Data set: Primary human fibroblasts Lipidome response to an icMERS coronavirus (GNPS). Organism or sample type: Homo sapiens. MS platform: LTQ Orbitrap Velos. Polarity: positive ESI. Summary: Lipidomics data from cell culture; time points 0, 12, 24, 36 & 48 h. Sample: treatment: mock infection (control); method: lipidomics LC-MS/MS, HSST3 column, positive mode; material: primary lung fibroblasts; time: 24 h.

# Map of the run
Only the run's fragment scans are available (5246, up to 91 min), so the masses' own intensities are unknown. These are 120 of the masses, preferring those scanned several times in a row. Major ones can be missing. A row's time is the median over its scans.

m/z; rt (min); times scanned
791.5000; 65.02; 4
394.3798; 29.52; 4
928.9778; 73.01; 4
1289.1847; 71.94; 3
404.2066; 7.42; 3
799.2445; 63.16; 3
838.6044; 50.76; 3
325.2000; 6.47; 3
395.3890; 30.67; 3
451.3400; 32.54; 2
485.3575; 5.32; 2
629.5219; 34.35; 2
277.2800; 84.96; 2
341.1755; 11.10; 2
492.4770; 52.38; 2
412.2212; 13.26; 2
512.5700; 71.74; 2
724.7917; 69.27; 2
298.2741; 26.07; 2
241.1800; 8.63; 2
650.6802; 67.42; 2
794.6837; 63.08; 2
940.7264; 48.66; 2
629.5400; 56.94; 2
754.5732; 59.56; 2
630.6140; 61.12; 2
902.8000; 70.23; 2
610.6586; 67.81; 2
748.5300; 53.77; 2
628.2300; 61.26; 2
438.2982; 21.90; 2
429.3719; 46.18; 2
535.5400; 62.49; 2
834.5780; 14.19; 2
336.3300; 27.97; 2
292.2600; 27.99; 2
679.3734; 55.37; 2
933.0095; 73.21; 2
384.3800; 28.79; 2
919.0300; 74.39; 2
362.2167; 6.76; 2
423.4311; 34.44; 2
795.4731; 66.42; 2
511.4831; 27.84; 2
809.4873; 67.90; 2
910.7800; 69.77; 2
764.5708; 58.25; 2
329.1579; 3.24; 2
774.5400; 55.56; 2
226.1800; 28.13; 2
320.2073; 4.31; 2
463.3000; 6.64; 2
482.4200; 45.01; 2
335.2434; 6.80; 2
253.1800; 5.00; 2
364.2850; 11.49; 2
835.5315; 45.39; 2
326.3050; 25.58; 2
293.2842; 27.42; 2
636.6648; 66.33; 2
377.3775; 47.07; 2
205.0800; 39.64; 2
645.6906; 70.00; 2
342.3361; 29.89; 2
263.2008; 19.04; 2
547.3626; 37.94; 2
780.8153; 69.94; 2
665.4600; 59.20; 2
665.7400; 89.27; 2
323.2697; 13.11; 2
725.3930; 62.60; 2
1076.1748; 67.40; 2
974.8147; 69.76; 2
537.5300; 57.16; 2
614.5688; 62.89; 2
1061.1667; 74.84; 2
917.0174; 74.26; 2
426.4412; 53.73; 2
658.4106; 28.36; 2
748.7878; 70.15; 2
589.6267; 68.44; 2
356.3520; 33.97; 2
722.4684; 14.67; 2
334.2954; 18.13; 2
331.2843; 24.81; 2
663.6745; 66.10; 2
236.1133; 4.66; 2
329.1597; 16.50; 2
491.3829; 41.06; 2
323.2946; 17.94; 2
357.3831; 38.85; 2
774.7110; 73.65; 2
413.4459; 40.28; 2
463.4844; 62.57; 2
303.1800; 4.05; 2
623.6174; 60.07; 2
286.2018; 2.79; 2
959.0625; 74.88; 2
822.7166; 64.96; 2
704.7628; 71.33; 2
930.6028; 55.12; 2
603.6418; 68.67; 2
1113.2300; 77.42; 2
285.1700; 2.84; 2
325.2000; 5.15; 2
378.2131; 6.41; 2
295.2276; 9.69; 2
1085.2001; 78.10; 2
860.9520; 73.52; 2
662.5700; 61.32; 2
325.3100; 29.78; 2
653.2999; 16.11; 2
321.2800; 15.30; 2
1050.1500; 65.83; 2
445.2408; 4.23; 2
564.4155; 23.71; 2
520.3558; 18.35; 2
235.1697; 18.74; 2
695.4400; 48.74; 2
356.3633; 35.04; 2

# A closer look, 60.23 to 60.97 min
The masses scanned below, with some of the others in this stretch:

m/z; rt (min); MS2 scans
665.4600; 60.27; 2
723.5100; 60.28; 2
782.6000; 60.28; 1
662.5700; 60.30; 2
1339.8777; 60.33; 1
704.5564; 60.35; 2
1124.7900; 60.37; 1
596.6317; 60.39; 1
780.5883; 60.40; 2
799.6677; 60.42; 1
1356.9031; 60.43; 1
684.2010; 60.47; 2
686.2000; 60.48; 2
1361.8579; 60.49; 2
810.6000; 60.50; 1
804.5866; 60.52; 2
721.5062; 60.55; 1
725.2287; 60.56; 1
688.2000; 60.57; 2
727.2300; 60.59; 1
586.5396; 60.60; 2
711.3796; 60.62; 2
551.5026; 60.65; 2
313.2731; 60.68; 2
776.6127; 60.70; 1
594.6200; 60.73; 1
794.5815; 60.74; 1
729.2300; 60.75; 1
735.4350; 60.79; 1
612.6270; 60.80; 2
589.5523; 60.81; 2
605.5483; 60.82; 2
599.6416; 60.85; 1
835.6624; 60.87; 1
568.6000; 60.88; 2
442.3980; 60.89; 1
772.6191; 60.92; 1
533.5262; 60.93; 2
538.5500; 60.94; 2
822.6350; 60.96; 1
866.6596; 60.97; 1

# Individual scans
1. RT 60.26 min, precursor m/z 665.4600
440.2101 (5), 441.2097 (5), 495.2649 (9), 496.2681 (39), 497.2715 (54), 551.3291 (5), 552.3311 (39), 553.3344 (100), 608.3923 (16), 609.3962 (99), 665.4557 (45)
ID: Tentative composition C42H64O4P+. The selected precursor is its M+2 isotope peak.

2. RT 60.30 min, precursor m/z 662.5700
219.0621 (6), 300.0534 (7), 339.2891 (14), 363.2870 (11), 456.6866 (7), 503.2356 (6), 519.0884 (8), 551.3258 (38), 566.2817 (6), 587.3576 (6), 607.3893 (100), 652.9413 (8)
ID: Composition C41H76NO5+; not identified further. Some main peaks are unassigned, so the spectrum may be mixed.

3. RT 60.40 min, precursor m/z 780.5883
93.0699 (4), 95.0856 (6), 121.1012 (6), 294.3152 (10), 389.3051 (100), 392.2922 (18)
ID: Tentative composition C45H83NO7P+. A better scan would help confirm this. Confidence 0.78.
Peak formulas, by exact mass: m/z 93.0699 C7H9+; m/z 95.0856 C7H11+; m/z 121.1012 C9H13+; m/z 294.3152 C20H40N+; m/z 389.3051 C25H41O3+

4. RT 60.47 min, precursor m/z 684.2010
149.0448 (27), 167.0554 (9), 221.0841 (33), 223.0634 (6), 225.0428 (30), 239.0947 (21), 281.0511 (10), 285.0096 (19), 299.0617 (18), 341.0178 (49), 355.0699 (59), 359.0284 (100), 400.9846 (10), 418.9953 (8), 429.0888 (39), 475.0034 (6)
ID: Likely siloxane background ion. Confidence 0.95.

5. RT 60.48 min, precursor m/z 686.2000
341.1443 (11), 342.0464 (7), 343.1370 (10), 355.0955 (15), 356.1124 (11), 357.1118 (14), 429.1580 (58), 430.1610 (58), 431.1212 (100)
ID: Likely siloxane background ion. A better scan would help confirm this. Confidence 0.93.

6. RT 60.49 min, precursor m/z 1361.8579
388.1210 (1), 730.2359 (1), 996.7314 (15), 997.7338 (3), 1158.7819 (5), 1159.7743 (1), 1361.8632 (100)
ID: Likely formula C68H126N2O23 ([M+Na]+, ion C68H126N2NaO23+). Confidence 0.85.
Peak formulas, by exact mass: m/z 1158.7819 C60H113NNaO18+; m/z 1361.8632 precursor
Possible structures for C68H126N2O23 [M+Na]+ (probability): 0.12 Gb4Cer d18:1/24:0, CCCCCCCCCCCCCC=CC(O)C(COC1OC(CO)C(OC2OC(CO)C(OC3OC(CO)C(O)C(OC4OC(CO)C(O)C(O)C4NC(C)=O)C3O)C(O)C2O)C(O)C1O)NC(=O)CCCCCCCCCCCCCCCCCCCCCCC; 0.88 something else

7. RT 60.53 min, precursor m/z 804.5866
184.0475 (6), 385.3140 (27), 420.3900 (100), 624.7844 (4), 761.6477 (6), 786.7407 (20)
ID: Composition C47H83NO7P+; not identified further. Confidence 0.98. Class: Glycerophospholipids. A better scan would help confirm this.

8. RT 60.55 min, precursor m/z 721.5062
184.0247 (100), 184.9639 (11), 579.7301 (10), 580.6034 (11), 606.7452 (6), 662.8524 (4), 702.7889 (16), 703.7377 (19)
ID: Tentative composition C40H75NaO7P+. This ion alone may not settle the call. Confidence 0.60.

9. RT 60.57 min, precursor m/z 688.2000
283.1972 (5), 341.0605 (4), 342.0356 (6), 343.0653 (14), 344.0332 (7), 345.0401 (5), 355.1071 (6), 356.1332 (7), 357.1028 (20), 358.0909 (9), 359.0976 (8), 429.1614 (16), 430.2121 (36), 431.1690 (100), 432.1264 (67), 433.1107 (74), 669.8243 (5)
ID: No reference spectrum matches. Candidate ion formulas, none certain: C36H34NO13+ 0.12.

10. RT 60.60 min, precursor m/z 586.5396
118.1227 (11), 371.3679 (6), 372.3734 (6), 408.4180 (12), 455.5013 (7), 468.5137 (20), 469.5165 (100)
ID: Tentative composition C35H72NO5+. A better scan would help confirm this.

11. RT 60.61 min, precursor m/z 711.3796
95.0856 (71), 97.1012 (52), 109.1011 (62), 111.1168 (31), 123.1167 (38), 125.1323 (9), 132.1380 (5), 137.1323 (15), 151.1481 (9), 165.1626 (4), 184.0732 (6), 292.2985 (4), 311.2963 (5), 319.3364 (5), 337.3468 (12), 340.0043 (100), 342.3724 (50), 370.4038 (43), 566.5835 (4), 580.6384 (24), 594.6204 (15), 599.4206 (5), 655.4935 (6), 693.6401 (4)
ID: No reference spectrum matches. No confident formula. Low-mass fragments fit 151.1481 C11H19+, 137.1323 C10H17+, 125.1323 C9H17+, 123.1167 C9H15+, 111.1168 C8H15+, 109.1011 C8H13+, 97.1012 C7H13+, 95.0856 C7H11+.

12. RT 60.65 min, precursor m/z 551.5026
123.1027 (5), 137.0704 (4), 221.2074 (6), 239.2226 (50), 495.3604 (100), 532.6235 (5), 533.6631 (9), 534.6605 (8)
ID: Composition C35H67O4+; not identified further. A better scan would help confirm this.

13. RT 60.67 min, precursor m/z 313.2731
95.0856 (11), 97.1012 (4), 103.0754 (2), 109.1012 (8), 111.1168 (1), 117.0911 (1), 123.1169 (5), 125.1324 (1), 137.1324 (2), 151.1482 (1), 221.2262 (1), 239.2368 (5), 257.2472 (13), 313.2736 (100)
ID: Probably MG 16:0, C19H38O4, as [M+H-H2O]+. Confidence 0.74.
Peak formulas, by exact mass: m/z 95.0856 C7H11+; m/z 97.1012 C7H13+; m/z 103.0754 C5H11O2+; m/z 109.1012 C8H13+; m/z 111.1168 C8H15+; m/z 117.0911 C6H13O2+; m/z 123.1169 C9H15+; m/z 125.1324 C9H17+; m/z 137.1324 C10H17+; m/z 151.1482 C11H19+; m/z 221.2262 C16H29+ loss of C3H8O3; m/z 239.2368 C16H31O+ loss of C3H6O2; m/z 257.2472 C16H33O2+ loss of C3H4O; m/z 313.2736 precursor

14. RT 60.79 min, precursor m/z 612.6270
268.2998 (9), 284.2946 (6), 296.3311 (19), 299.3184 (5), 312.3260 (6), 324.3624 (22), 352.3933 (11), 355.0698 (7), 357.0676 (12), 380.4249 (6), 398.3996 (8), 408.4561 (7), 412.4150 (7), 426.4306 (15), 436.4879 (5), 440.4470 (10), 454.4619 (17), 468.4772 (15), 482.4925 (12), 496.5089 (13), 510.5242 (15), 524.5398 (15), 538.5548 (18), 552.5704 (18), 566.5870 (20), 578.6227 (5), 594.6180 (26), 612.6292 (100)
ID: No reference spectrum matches. No confident formula. Precursor loses H2O to 594.6180, C2H6O to 566.5870.

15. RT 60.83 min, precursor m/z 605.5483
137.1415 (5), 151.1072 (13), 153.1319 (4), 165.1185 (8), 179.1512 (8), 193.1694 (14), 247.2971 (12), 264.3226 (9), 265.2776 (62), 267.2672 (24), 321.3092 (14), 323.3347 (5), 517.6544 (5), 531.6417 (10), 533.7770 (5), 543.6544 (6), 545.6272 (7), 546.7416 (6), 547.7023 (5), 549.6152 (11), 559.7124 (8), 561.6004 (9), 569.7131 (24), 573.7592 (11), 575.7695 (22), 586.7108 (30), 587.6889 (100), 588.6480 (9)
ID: Composition C39H73O4+; not identified further. A better scan would help confirm this.

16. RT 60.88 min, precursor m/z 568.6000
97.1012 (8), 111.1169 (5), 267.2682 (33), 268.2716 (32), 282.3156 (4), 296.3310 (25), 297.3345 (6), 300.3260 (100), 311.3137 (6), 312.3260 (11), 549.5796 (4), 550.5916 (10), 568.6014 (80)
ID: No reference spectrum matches. No confident formula. Precursor loses H2O to 550.5916. Low-mass fragments fit 111.1169 C8H15+, 97.1012 C7H13+.

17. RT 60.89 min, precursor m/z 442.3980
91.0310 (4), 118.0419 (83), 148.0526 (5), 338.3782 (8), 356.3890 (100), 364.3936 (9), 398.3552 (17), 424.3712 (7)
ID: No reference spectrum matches. Candidate ion formulas, none certain: C25H52N3O3+ 0.43.

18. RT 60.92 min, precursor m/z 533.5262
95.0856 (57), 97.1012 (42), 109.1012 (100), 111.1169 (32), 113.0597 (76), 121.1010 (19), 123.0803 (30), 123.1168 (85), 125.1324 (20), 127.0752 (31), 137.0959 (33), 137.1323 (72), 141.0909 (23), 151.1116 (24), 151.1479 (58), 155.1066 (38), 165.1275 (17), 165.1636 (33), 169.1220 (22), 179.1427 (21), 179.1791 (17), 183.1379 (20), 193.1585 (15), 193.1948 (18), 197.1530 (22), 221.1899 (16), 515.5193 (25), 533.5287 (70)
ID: Likely formula C36H68O2 ([M+H]+, ion C36H69O2+). Confidence 0.89.
Peak formulas, by exact mass: m/z 95.0856 C7H11+; m/z 97.1012 C7H13+; m/z 109.1012 C8H13+; m/z 111.1169 C8H15+; m/z 113.0597 C6H9O2+; m/z 121.1010 C9H13+; m/z 123.0803 C8H11O+; m/z 123.1168 C9H15+; m/z 125.1324 C9H17+; m/z 127.0752 C7H11O2+; m/z 137.0959 C9H13O+; m/z 137.1323 C10H17+; m/z 141.0909 C8H13O2+; m/z 151.1116 C10H15O+; m/z 151.1479 C11H19+; m/z 155.1066 C9H15O2+; m/z 165.1275 C11H17O+; m/z 165.1636 C12H21+; m/z 169.1220 C10H17O2+; m/z 179.1427 C12H19O+; m/z 179.1791 C13H23+; m/z 183.1379 C11H19O2+; m/z 193.1585 C13H21O+; m/z 193.1948 C14H25+; m/z 197.1530 C12H21O2+; m/z 221.1899 C15H25O+; m/z 515.5193 C36H67O+ loss of H2O; m/z 533.5287 precursor

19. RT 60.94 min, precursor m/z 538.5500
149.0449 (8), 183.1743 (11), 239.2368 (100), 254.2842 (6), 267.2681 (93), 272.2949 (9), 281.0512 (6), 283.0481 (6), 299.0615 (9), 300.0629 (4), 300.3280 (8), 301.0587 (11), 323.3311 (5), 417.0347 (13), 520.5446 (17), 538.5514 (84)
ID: Likely formula C35H71NO2 ([M+H]+, ion C35H72NO2+). Confidence 0.74.
Peak formulas, by exact mass: m/z 183.1743 C12H23O+; m/z 239.2368 C16H31O+; m/z 254.2842 C17H36N+; m/z 267.2681 C18H35O+; m/z 272.2949 C17H38NO+; m/z 300.3280 C19H42NO+; m/z 323.3311 C22H43O+; m/z 520.5446 C35H70NO+ loss of H2O; m/z 538.5514 precursor

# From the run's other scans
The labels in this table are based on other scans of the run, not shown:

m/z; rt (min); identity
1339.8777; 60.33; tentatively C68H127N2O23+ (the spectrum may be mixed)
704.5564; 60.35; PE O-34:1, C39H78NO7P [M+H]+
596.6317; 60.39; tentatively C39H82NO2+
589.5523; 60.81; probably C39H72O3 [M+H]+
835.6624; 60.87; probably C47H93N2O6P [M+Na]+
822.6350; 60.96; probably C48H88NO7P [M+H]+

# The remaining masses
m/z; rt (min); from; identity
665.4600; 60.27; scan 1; perhaps an isotope peak of C42H64O4P+
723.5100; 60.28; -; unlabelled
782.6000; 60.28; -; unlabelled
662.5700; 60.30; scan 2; probably C41H76NO5+ (the spectrum may be mixed)
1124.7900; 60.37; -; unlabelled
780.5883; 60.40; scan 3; tentatively C45H83NO7P+
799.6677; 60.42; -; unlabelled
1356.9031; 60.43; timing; probably [M+NH4]+ of the molecule that gives 1361.8579 (C68H126N2O23)
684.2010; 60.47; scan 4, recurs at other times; probably a siloxane background ion (perhaps background, or a peak's tail)
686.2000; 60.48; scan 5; probably a siloxane background ion
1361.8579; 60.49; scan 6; probably C68H126N2O23 [M+Na]+
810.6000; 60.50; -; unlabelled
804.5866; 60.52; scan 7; probably C47H83NO7P+
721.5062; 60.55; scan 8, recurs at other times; tentatively C40H75NaO7P+ (perhaps background, or a peak's tail)
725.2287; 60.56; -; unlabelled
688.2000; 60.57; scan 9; unlabelled
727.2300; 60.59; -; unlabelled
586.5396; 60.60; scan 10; tentatively C35H72NO5+
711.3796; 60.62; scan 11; unlabelled
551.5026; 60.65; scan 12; probably C35H67O4+
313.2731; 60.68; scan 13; likely MG 16:0, C19H38O4 [M+H-H2O]+
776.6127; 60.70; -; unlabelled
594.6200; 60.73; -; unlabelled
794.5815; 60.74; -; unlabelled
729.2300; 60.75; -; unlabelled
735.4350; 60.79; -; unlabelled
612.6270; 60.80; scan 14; unlabelled
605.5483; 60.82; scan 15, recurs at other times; probably C39H73O4+ (perhaps background, or a peak's tail)
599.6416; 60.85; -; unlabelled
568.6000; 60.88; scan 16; unlabelled
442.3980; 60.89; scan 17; unlabelled
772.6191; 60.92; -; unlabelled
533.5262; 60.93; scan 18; probably C36H68O2 [M+H]+
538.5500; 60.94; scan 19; probably C35H71NO2 [M+H]+
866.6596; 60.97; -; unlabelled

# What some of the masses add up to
- At 60.49 min, 2 masses probably come from one molecule, C68H126N2O23: 1361.8579 [M+Na]+ and 1356.9031 [M+NH4]+.